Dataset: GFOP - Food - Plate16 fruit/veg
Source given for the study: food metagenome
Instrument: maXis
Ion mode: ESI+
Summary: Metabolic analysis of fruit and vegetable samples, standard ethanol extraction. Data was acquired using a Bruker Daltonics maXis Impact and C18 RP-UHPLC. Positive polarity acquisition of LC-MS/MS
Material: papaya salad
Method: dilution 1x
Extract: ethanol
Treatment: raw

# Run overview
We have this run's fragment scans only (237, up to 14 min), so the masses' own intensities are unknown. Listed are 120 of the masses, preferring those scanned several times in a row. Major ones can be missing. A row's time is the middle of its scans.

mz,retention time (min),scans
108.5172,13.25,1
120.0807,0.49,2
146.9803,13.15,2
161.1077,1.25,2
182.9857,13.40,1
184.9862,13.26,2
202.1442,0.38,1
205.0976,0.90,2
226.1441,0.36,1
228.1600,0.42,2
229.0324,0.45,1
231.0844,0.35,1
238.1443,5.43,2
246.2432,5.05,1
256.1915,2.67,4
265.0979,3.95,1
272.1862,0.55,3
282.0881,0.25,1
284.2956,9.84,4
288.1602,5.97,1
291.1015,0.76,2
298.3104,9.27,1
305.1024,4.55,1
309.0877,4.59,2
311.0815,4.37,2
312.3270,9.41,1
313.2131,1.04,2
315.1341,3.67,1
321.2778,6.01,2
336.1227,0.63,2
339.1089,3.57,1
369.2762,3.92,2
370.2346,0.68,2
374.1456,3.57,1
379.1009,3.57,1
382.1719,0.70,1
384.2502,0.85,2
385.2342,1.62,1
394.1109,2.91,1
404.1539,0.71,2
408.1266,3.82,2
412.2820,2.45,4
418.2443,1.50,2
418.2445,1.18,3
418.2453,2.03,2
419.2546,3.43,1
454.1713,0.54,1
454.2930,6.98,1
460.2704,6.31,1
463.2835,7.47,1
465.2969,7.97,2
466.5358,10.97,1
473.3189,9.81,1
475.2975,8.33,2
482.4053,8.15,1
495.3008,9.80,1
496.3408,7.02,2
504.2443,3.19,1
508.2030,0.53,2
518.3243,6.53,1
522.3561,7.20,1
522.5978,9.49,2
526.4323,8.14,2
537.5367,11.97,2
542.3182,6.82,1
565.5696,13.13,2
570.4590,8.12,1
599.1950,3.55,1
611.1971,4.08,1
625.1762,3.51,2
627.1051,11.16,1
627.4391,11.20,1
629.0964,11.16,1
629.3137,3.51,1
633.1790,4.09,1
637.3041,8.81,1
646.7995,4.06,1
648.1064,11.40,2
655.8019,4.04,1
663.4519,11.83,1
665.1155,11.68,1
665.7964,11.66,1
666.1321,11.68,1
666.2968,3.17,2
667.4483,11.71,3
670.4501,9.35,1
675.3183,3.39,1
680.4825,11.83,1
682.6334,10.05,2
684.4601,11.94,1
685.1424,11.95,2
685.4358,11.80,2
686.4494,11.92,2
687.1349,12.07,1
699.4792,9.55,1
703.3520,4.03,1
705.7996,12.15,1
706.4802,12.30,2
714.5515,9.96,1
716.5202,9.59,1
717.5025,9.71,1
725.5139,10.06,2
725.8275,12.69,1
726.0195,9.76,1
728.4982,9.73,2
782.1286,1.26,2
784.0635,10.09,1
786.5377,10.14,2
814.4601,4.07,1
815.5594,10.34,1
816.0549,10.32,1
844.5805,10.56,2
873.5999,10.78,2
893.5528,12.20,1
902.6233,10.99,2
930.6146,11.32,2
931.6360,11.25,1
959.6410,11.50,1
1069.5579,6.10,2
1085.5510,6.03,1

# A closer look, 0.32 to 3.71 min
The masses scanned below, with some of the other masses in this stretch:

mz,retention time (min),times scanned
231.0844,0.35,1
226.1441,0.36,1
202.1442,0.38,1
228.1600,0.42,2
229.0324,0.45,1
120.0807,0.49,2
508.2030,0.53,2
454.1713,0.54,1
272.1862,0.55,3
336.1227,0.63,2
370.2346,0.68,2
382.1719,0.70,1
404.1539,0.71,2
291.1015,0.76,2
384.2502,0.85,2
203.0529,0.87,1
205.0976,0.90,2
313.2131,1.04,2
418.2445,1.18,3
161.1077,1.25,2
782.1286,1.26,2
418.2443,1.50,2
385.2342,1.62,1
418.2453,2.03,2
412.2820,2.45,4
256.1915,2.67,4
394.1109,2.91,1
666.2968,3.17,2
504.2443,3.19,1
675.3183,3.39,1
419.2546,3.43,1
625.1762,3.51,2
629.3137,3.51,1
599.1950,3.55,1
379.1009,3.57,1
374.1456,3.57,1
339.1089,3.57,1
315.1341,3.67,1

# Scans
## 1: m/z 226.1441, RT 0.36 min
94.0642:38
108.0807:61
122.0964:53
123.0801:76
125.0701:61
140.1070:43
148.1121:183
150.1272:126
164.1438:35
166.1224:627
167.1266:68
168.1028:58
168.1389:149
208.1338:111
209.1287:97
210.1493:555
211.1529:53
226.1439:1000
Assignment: Ion C12H20NO3+, likely [M+H]+ of C12H19NO3; structure open.
Annotated peaks:
94.0642 C6H8N+ (C6H12O3 lost)
108.0807 C7H10N+ (C5H10O3 lost)
122.0964 C8H12N+ (C4H8O3 lost)
123.0801 C8H11O+ (C4H9NO2 lost)
140.1070 C8H14NO+ (C4H6O2 lost)
148.1121 C10H14N+ (C2H6O3 lost)
150.1272 C10H16N+ (C2H4O3 lost)
164.1438 C11H18N+ (CH2O3 lost)
166.1224 C10H16NO+ (C2H4O2 lost)
168.1028 C9H14NO2+ (C3H6O lost)
168.1389 C10H18NO+ (C2H2O2 lost)
208.1338 C12H18NO2+ (H2O lost)
226.1439 precursor

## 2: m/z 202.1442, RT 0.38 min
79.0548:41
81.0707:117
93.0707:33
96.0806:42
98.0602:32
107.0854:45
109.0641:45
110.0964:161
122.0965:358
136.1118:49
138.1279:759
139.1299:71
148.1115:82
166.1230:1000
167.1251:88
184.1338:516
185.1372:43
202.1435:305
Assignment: Ion C10H20NO3+, likely [M+H]+ of C10H19NO3; structure open.
Annotated peaks:
79.0548 C6H7+
81.0707 C6H9+ (C4H11NO3 lost)
96.0806 C6H10N+ (C4H10O3 lost)
107.0854 C8H11+
109.0641 C7H9O+
110.0964 C7H12N+ (C3H8O3 lost)
122.0965 C8H12N+
136.1118 C9H14N+
138.1279 C9H16N+ (CH2O2 + H2O lost)
148.1115 C10H14N+ (3 H2O lost)
166.1230 C10H16NO+ (2 H2O lost)
184.1338 C10H18NO2+ (H2O lost)
202.1435 precursor

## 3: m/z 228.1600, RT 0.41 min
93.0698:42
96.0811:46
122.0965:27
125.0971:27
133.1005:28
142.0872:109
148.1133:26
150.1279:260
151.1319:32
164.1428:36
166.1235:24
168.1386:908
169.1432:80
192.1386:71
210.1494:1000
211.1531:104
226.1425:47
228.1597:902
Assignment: Ion C12H22NO3+, likely [M+H]+ of C12H21NO3; structure open.
Annotated peaks:
93.0698 C7H9+ (C5H13NO3 lost)
96.0811 C6H10N+ (C6H12O3 lost)
142.0872 C7H12NO2+ (C5H10O lost)
150.1279 C10H16N+ (C2H6O3 lost)
168.1386 C10H18NO+ (C2H4O2 lost)
192.1386 C12H18NO+ (2 H2O lost)
210.1494 C12H20NO2+ (H2O lost)
228.1597 precursor

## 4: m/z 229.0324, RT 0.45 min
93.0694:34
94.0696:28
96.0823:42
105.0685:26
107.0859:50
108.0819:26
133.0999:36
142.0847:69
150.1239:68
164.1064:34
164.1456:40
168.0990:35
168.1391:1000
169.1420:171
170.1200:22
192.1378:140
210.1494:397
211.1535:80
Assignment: Composition C7H10NaO7+; not identified further. Another ion of the same compound would help confirm this. Some main peaks are unassigned, so the spectrum may be mixed.

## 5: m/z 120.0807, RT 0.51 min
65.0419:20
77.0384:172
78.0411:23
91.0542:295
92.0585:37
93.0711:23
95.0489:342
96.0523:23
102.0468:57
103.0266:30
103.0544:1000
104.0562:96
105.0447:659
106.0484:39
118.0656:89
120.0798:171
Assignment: Composition C8H10N+; not identified further.
Annotated peaks:
77.0384 C6H5+ (C2H5N lost)
91.0542 C7H7+ (CH3N lost)
103.0544 C8H7+ (NH3 lost)
120.0798 precursor

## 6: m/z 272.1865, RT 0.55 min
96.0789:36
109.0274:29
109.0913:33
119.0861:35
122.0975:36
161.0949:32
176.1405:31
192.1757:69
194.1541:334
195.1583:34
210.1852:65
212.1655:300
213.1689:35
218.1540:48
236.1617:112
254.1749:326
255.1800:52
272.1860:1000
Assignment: Ion C14H26NO4+, likely [M+H]+ of C14H25NO4; structure open.
Annotated peaks:
119.0861 C9H11+
192.1757 C13H22N+ (CH4O4 lost)
194.1541 C12H20NO+ (C2H6O3 lost)
210.1852 C13H24NO+ (CH2O3 lost)
212.1655 C12H22NO2+ (C2H4O2 lost)
218.1540 C14H20NO+ (3 H2O lost)
254.1749 C14H24NO3+ (H2O lost)
272.1860 precursor

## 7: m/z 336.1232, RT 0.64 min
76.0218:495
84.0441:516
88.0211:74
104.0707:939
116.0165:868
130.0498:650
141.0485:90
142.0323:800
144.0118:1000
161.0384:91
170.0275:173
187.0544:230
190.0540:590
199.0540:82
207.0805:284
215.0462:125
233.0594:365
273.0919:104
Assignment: Likely Glutathione ethyl ester, CCOC(=O)CNC(=O)C(CS)NC(=O)CCC(N)C(=O)O or a close isomer (C12H21N3O6S, [M+H]+).
Annotated peaks:
76.0218 C2H6NS+
84.0441 C4H6NO+
88.0211 C3H6NS+
104.0707 C4H10NO2+
116.0165 C4H6NOS+
130.0498 C5H8NO3+
141.0485 C6H9N2S+ (C6H13NO6 lost)
142.0323 C6H8NOS+ (C6H14N2O5 lost)
144.0118 C5H6NO2S+ (C7H16N2O4 lost)
161.0384 C5H9N2O2S+ (C7H13NO4 lost)
170.0275 C7H8NO2S+ (C5H14N2O4 lost)
187.0544 C7H11N2O2S+ (C5H11NO4 lost)
190.0540 C7H12NO3S+ (C5H10N2O3 lost)
199.0540 C8H11N2O2S+ (C4H11NO4 lost)
207.0805 C7H15N2O3S+ (C5H7NO3 lost)
233.0594 C8H13N2O4S+ (C4H9NO2 lost)
273.0919 C11H17N2O4S+ (CH5NO2 lost)

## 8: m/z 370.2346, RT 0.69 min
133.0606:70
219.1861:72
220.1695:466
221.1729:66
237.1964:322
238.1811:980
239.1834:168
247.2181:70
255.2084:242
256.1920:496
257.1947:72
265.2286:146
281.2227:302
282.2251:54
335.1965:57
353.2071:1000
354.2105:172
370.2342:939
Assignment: Ion C18H32N3O5+, likely [M+H]+ of C18H31N3O5; structure open.
Annotated peaks:
133.0606 C4H9N2O3+
219.1861 C14H23N2+ (C4H9NO5 lost)
220.1695 C14H22NO+ (C4H10N2O4 lost)
237.1964 C14H25N2O+ (C4H7NO4 lost)
238.1811 C14H24NO2+ (C4H8N2O3 lost)
247.2181 C16H27N2+ (C2H5NO5 lost)
256.1920 C14H26NO3+ (C4H6N2O2 lost)
265.2286 C16H29N2O+ (C2H3NO4 lost)
281.2227 C16H29N2O2+ (C2H3NO3 lost)
335.1965 C18H27N2O4+ (H2O + NH3 lost)
353.2071 C18H29N2O5+ (NH3 lost)
370.2342 precursor

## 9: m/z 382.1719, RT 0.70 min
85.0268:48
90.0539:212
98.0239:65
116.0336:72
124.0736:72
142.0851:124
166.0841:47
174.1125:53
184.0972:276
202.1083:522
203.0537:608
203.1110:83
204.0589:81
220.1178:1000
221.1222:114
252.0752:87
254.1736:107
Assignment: Tentatively CC(C)(COC1OC(CO)C(O)C(O)C1O)C(O)C(=O)NCCC(=O)O or a related isomer (C15H27NO10, [M+H]+). A better scan would help confirm this.
Structure candidates for C15H27NO10 [M+H]+, most likely first:
CC(C)(COC1OC(CO)C(O)C(O)C1O)C(O)C(=O)NCCC(=O)O, p=0.21
something else, p=0.79
Annotated peaks:
98.0239 C4H4NO2+
116.0336 C4H6NO3+
174.1125 C8H16NO3+
184.0972 C9H14NO3+ (C6H14O7 lost)
202.1083 C9H16NO4+ (C6H12O6 lost)
220.1178 C9H18NO5+ (C6H10O5 lost)

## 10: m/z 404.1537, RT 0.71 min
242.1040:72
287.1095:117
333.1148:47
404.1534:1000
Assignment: Appears at about the same time as scan 9, and the two masses fit one molecule, C15H27NO10, as [M+H]+ there and [M+Na]+ here. So this ion is probably C15H27NNaO10+.
Structure candidates for C15H27NO10 [M+Na]+, most likely first:
CC(C)(COC1OC(CO)C(O)C(O)C1O)C(O)C(=O)NCCC(=O)O, p=0.19
something else, p=0.81
Annotated peaks:
287.1095 C11H20NaO7+ (C4H7NO3 lost)
333.1148 C12H22NaO9+ (C3H5NO lost)
404.1534 precursor

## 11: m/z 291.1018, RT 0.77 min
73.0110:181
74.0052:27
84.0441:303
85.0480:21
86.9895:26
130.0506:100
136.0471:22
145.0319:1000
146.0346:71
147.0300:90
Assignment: [M+H]+ of C11H18N2O5S. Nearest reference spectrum Glutamyl-S-allylcysteine, C=CCSCC(NC(=O)CCC(N)C(=O)O)C(=O)O; the fit is partial, so an isomer is as likely.
Annotated peaks:
73.0110 C3H5S+
74.0052 C2H4NS+
84.0441 C4H6NO+
130.0506 C5H8NO3+ (C6H11NO2S lost)
145.0319 C6H9O2S+ (C5H10N2O3 lost)

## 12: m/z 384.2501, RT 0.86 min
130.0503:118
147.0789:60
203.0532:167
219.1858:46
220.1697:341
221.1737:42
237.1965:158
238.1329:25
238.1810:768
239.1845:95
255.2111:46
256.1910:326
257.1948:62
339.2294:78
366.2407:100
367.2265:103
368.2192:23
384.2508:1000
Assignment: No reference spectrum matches. Tentative formulas, best first: C19H34N3O5+ 0.90. If right, neutral C19H33N3O5, [M+H]+. If C19H34N3O5+: assigned ions: 366.2407 C19H32N3O4+, 339.2294 C18H31N2O4+, 256.1910 C14H26NO3+, 238.1810 C14H24NO2+, 237.1965 C14H25N2O+, 220.1697 C14H22NO+, 219.1858 C14H23N2+, 130.0503 C5H8NO3+. Neutral losses: CH3NO to 339.2294.

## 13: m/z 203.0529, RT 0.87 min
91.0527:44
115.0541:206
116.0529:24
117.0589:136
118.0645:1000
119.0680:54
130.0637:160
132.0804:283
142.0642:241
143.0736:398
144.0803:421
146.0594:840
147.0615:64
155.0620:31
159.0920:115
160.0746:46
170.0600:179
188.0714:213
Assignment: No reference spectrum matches. Formula: undetermined. Small ions: 132.0804 C9H10N+, 115.0541 C9H7+.

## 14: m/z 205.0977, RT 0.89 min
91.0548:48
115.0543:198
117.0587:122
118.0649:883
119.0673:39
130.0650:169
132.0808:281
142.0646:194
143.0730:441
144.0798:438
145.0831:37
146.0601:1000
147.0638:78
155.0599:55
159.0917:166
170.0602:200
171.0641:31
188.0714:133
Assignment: C11H12N2O2, seen as [M+H]+. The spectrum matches Tryptophan, NC(Cc1c[nH]c2ccccc12)C(=O)O (MSI level 2). Isomers are not excluded.
Annotated peaks:
91.0548 C7H7+ (C4H6N2O2 lost)
115.0543 C9H7+ (C2H6N2O2 lost)
118.0649 C8H8N+ from *c1c[nH]c2ccccc12
130.0650 C9H8N+ indolylmethyl (quinolinium)
132.0808 C9H10N+ from *Cc1c[nH]c2ccccc12
142.0646 C10H8N+ (CH5NO2 lost)
143.0730 C10H9N+•
146.0601 C9H8NO+ (C2H5NO lost)
159.0917 C10H11N2+ tryptophan immonium
170.0602 C11H8NO+ (H2O + NH3 lost)
188.0714 C11H10NO2+ (NH3 lost)

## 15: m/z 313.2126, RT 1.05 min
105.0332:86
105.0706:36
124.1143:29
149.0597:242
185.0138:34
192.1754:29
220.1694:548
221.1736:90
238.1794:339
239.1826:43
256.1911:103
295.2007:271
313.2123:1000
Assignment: Ion formula probably C16H29N2O4+.
Annotated peaks:
105.0332 C7H5O+
105.0706 C8H9+
149.0597 C9H9O2+
192.1754 C13H22N+ (C3H7NO4 lost)
220.1694 C14H22NO+ (C2H7NO3 lost)
238.1794 C14H24NO2+ (C2H5NO2 lost)
256.1911 C14H26NO3+ (C2H3NO lost)
295.2007 C16H27N2O3+ (H2O lost)
313.2123 precursor

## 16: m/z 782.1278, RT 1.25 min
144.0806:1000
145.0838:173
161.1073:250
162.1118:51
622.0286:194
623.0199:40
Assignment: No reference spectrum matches. Formula: undetermined. Small ions: 161.1073 C10H13N2+, 144.0806 C10H10N+.

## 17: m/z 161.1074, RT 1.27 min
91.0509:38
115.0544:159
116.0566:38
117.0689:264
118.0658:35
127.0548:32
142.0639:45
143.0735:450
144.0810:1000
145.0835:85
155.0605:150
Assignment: Composition C10H13N2+; not identified further.
Annotated peaks:
115.0544 C9H7+ (CH6N2 lost)
117.0689 C9H9+ (CH4N2 lost)
143.0735 C10H9N+•
144.0810 C10H10N+ (NH3 lost)

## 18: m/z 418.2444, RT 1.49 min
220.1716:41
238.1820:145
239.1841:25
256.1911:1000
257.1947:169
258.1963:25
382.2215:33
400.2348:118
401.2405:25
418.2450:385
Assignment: Ion C20H36NO8+, likely [M+H]+ of C20H35NO8; structure open.
Annotated peaks:
256.1911 C14H26NO3+ (C6H10O5 lost)
400.2348 C20H34NO7+ (H2O lost)
418.2450 precursor

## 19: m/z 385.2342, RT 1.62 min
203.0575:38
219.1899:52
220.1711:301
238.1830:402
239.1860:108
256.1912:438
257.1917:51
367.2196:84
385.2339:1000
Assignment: Ion formula probably C19H33N2O6+.

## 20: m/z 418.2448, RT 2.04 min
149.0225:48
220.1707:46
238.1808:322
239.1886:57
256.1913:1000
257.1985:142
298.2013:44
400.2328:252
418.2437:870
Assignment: Ion C20H36NO8+, likely [M+H]+ of C20H35NO8; structure open.
Annotated peaks:
149.0225 C8H5O3+
220.1707 C14H22NO+ (C6H14O7 lost)
238.1808 C14H24NO2+ (C6H12O6 lost)
256.1913 C14H26NO3+ (C6H10O5 lost)
298.2013 C16H28NO4+ (C4H8O4 lost)
400.2328 C20H34NO7+ (H2O lost)
418.2437 precursor

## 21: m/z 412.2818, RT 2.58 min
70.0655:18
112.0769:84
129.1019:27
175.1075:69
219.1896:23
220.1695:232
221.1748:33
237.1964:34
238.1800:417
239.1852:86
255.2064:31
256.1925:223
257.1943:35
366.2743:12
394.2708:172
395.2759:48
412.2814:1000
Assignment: Ion formula probably C21H38N3O5+.
Annotated peaks:
70.0655 C4H8N+
129.1019 C6H13N2O+
175.1075 C7H15N2O3+
220.1695 C14H22NO+ (C7H16N2O4 lost)
237.1964 C14H25N2O+ (C7H13NO4 lost)
238.1800 C14H24NO2+ (C7H14N2O3 lost)
255.2064 C14H27N2O2+ (C7H11NO3 lost)
394.2708 C21H36N3O4+ (H2O lost)
412.2814 precursor

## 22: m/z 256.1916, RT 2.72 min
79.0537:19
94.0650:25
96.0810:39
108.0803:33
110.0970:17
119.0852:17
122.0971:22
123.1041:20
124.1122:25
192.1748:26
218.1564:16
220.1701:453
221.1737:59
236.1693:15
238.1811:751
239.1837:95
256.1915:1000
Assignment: Level 3: related to the [M+H]+ ion of delta-Undecalactone, CCCCCCC1CCCC(=O)O1, with +C3H5NO (+71.0371 Da). 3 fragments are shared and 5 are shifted. Formula C14H25NO3, [M+H]+. The formula is firmer than the structure.
Annotated peaks:
220.1701 C14H22NO+ (2 H2O lost)
238.1811 C14H24NO2+ (H2O lost)
256.1915 precursor

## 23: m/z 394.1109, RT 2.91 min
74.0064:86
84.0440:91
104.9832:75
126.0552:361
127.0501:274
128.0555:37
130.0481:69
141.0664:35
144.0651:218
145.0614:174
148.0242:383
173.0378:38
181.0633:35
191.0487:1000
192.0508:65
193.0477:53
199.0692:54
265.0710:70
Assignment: Ion formula probably C14H24N3O6S2+.
Structure candidates for C14H23N3O6S2 [M+H]+, most likely first:
C=CCSSCC(NC(=O)CCC(N)C(=O)O)C(=O)NC(C)C(=O)O (in silico), p=0.13
something else, p=0.87
Annotated peaks:
74.0064 C2H4NS+
84.0440 C4H6NO+
104.9832 C3H5S2+
126.0552 C6H8NO2+
127.0501 C5H7N2O2+
144.0651 C6H10NO3+
145.0614 C5H9N2O3+

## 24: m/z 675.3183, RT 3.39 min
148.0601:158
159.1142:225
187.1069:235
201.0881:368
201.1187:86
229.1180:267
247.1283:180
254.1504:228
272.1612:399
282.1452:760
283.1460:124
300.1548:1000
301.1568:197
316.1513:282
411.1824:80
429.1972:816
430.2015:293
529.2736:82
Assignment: Ion C28H47N6O13+, likely [M+H]+ of C28H46N6O13; structure open.
Structure candidates for C28H46N6O13 [M+H]+, most likely first:
CC(=O)NC(C)C(=O)NC(CO)C(=O)NC(C(=O)NC(CCC(=O)O)C(=O)NC(C(=O)NC(CCC(=O)O)C(=O)O)C(C)C)C(C)C (in silico), p=0.15
something else, p=0.85
Annotated peaks:
148.0601 C5H10NO4+
187.1069 C8H15N2O3+
229.1180 C10H17N2O4+
247.1283 C10H19N2O5+
254.1504 C12H20N3O3+
272.1612 C12H22N3O4+
282.1452 C13H20N3O4+
300.1548 C13H22N3O5+
316.1513 C13H22N3O6+
411.1824 C13H27N6O9+

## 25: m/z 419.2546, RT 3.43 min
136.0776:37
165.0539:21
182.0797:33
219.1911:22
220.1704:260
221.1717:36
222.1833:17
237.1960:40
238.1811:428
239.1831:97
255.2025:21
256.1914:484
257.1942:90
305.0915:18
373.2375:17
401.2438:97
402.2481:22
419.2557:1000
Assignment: Ion formula probably C23H35N2O5+.
Annotated peaks:
165.0539 C9H9O3+
220.1704 C14H22NO+ (C9H13NO4 lost)
237.1960 C14H25N2O+ (C9H10O4 lost)
238.1811 C14H24NO2+ (C9H11NO3 lost)
256.1914 C14H26NO3+ (C9H9NO2 lost)
401.2438 C23H33N2O4+ (H2O lost)
419.2557 precursor

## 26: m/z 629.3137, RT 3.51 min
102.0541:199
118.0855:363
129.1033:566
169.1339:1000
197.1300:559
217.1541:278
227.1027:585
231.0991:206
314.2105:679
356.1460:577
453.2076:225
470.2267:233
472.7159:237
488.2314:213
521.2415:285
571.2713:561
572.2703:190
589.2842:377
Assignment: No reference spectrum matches. Formula: undetermined. Small ions: 169.1339 C9H17N2O+, 118.0855 C5H12NO2+.

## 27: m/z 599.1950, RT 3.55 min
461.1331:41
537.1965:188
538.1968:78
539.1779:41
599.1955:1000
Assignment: Ion C25H36NaO15+, likely [M+Na]+ of C25H36O15; structure open.
Structure candidates for C25H36O15 [M+Na]+, most likely first:
CC(O)(CC(=O)O)CC(=O)OCC1OC(OCCc2ccc(O)cc2)C(OC2OCC(O)(CO)C2O)C(O)C1O, p=0.49
CC(O)(CC(=O)O)CC(=O)OCC1OC(OCCc2ccc(O)cc2)C(O)C(OC2OCC(O)C(O)C2O)C1O (in silico), p=0.04
something else, p=0.47
Annotated peaks:
537.1965 C24H34NaO12+ (CH2O3 lost)
539.1779 C25H31O13+
599.1955 precursor

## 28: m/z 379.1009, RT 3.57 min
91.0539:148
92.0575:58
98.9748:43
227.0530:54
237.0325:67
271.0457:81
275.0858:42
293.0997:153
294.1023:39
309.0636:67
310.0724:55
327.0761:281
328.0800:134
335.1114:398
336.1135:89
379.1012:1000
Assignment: Tentatively O=C(O)CC(=O)OCC1OC(OCc2ccccc2)C(O)C(O)C1O or a related isomer (C16H20O9, [M+Na]+).
Annotated peaks:
91.0539 C7H7+
227.0530 C8H12NaO6+ (C8H8O3 lost)
271.0457 C11H11O8+ (C5H9NaO lost)
293.0997 C13H18NaO6+ (C3H2O3 lost)
335.1114 C15H20NaO7+ (CO2 lost)
379.1012 precursor

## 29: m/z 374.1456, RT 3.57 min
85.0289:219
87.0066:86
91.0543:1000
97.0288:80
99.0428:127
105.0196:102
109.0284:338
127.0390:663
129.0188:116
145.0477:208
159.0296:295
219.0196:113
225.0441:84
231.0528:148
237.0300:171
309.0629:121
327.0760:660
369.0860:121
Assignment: Comes out with scan 28, and the two masses fit one molecule, C16H20O9, as [M+Na]+ there and [M+NH4]+ here. Tentatively O=C(O)CC(=O)OCC1OC(OCc2ccccc2)C(O)C(O)C1O or a related isomer (C16H20O9, [M+NH4]+). Another ion of the same compound would help confirm this.
Annotated peaks:
85.0289 C4H5O2+
91.0543 C7H7+
97.0288 C5H5O2+
109.0284 C6H5O2+
127.0390 C6H7O3+
129.0188 C5H5O4+
159.0296 C6H7O5+

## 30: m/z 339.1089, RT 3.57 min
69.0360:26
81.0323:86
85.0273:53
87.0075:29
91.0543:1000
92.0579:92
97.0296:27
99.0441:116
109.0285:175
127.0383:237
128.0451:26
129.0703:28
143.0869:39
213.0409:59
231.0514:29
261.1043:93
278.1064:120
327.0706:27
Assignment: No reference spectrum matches. Tentative formulas, best first: C17H15N4O4+ 0.37. Small ions: 109.0285 C6H5O2+, 99.0441 C5H7O2+, 91.0543 C7H7+. Possible markers: 91.0543 (benzyl or tropylium).

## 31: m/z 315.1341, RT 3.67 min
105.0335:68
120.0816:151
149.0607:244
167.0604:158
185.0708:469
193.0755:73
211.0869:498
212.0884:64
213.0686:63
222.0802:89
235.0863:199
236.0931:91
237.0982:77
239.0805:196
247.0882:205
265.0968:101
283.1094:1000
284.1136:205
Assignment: Likely metal adduct ion.

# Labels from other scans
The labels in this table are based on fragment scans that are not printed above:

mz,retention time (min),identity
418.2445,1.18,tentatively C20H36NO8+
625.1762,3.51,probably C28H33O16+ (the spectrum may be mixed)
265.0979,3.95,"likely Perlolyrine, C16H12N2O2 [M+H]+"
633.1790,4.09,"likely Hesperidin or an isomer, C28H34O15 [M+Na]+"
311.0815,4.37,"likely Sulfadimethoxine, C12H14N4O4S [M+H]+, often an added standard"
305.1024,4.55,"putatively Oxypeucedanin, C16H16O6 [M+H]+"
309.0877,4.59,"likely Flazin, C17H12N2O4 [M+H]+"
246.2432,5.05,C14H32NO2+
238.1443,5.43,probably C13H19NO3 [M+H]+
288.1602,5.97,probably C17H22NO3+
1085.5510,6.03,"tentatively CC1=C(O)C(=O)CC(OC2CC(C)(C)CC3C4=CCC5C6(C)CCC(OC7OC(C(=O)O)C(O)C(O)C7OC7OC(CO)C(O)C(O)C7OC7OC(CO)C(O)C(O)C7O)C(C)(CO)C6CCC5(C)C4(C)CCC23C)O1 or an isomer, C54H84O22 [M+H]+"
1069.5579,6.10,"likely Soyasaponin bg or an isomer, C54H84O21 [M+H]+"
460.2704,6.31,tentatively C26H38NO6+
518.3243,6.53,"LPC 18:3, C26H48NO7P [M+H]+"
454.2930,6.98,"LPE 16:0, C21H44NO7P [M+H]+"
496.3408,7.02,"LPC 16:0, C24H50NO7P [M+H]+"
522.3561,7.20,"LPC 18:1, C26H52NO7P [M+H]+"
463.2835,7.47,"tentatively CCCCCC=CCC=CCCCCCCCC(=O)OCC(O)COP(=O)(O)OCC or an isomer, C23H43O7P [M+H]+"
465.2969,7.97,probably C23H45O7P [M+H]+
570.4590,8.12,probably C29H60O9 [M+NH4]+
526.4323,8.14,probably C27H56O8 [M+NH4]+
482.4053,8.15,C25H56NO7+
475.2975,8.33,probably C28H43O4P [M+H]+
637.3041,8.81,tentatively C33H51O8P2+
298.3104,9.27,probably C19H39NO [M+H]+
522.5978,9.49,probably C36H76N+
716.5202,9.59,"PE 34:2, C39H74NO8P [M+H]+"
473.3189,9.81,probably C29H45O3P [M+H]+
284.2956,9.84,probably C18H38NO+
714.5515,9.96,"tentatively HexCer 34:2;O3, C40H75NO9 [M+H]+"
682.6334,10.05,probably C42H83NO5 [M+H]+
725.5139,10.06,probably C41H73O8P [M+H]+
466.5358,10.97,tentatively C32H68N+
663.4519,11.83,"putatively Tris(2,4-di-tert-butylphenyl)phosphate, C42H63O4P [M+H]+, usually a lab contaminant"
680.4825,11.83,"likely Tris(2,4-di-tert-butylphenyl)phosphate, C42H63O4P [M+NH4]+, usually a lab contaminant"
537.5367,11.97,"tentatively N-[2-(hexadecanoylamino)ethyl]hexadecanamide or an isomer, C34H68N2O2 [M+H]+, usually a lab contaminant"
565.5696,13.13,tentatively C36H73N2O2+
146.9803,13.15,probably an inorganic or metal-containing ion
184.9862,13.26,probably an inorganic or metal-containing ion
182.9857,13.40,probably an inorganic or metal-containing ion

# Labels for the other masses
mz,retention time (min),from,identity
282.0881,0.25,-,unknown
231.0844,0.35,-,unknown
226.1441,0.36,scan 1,probably C12H19NO3 [M+H]+
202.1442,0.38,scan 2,probably C10H19NO3 [M+H]+
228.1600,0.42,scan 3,probably C12H21NO3 [M+H]+
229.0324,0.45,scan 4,probably C7H10NaO7+ (the spectrum may be mixed)
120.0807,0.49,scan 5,C8H10N+
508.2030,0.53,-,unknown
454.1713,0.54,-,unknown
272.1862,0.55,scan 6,probably C14H25NO4 [M+H]+
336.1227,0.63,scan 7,"likely Glutathione ethyl ester or an isomer, C12H21N3O6S [M+H]+"
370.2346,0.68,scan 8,probably C18H31N3O5 [M+H]+
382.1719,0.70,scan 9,"tentatively CC(C)(COC1OC(CO)C(O)C(O)C1O)C(O)C(=O)NCCC(=O)O or an isomer, C15H27NO10 [M+H]+"
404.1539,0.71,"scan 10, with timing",probably [M+Na]+ of the molecule that gives 382.1719 (C15H27NO10)
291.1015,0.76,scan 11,"tentatively Glutamyl-S-allylcysteine or an isomer, C11H18N2O5S [M+H]+"
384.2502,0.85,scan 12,unknown
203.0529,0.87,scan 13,unknown
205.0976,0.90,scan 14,"putatively Tryptophan, C11H12N2O2 [M+H]+"
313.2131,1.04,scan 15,tentatively C16H29N2O4+
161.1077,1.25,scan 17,C10H13N2+
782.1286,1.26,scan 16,unknown
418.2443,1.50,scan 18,probably C20H35NO8 [M+H]+
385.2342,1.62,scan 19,tentatively C19H33N2O6+
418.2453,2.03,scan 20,probably C20H35NO8 [M+H]+
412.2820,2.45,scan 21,tentatively C21H38N3O5+
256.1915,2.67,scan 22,probably C14H25NO3 [M+H]+
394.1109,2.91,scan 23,tentatively C14H24N3O6S2+
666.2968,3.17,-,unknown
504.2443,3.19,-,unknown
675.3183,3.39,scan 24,probably C28H46N6O13 [M+H]+
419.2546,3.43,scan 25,tentatively C23H35N2O5+
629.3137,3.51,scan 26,unknown
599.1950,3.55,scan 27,probably C25H36O15 [M+Na]+
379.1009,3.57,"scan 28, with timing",probably [M+Na]+ of the molecule that gives 374.1456 (tentatively O=C(O)CC(=O)OCC1OC(OCc2ccccc2)C(O)C(O)C1O or an isomer)
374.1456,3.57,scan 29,"tentatively O=C(O)CC(=O)OCC1OC(OCc2ccccc2)C(O)C(O)C1O or an isomer, C16H20O9 [M+NH4]+"
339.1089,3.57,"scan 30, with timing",probably [M+H-H2O]+ of the molecule that gives 374.1456 (tentatively O=C(O)CC(=O)OCC1OC(OCc2ccccc2)C(O)C(O)C1O or an isomer)
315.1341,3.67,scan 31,probably a metal adduct ion
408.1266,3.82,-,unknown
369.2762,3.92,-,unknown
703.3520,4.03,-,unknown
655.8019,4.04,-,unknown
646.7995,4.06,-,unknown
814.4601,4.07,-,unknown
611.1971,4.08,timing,probably [M+H]+ of the molecule that gives 633.1790 (likely Hesperidin or an isomer)
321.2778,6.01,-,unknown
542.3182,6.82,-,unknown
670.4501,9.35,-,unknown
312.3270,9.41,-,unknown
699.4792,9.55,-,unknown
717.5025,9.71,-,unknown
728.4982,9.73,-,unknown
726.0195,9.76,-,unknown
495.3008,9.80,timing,probably [M+Na]+ of the molecule that gives 473.3189 (C29H45O3P)
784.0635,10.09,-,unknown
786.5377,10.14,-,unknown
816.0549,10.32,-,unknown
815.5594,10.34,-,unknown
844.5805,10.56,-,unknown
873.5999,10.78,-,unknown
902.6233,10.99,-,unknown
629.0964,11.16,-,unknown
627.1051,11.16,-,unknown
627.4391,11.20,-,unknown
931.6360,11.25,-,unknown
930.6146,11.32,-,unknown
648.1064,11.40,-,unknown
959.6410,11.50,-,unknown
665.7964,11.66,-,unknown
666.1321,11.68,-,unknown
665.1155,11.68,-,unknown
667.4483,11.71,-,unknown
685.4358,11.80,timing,"probably [M+Na]+ of the molecule that gives 663.4519 (putatively Tris(2,4-di-tert-butylphenyl)phosphate), usually a lab contaminant"
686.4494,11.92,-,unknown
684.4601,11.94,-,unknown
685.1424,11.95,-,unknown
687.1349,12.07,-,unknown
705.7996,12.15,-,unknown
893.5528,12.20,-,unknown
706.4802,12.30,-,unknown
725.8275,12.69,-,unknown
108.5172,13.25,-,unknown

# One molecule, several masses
- At 0.70 min, 2 masses probably come from one molecule, tentatively CC(C)(COC1OC(CO)C(O)C(O)C1O)C(O)C(=O)NCCC(=O)O or an isomer (C15H27NO10): 382.1719 [M+H]+ and 404.1539 [M+Na]+.
- At 3.57 min, 3 masses probably come from one molecule, tentatively O=C(O)CC(=O)OCC1OC(OCc2ccccc2)C(O)C(O)C1O or an isomer (C16H20O9): 374.1456 [M+NH4]+, 379.1009 [M+Na]+ and 339.1089 [M+H-H2O]+.
- At 4.09 min, 2 masses probably come from one molecule, likely Hesperidin or an isomer (C28H34O15): 633.1790 [M+Na]+ and 611.1971 [M+H]+.
- At 9.81 min, 2 masses probably come from one molecule, C29H45O3P: 473.3189 [M+H]+ and 495.3008 [M+Na]+.
- At 11.83 min, 2 masses probably come from one molecule, putatively Tris(2,4-di-tert-butylphenyl)phosphate (C42H63O4P), usually a lab contaminant: 663.4519 [M+H]+ and 685.4358 [M+Na]+.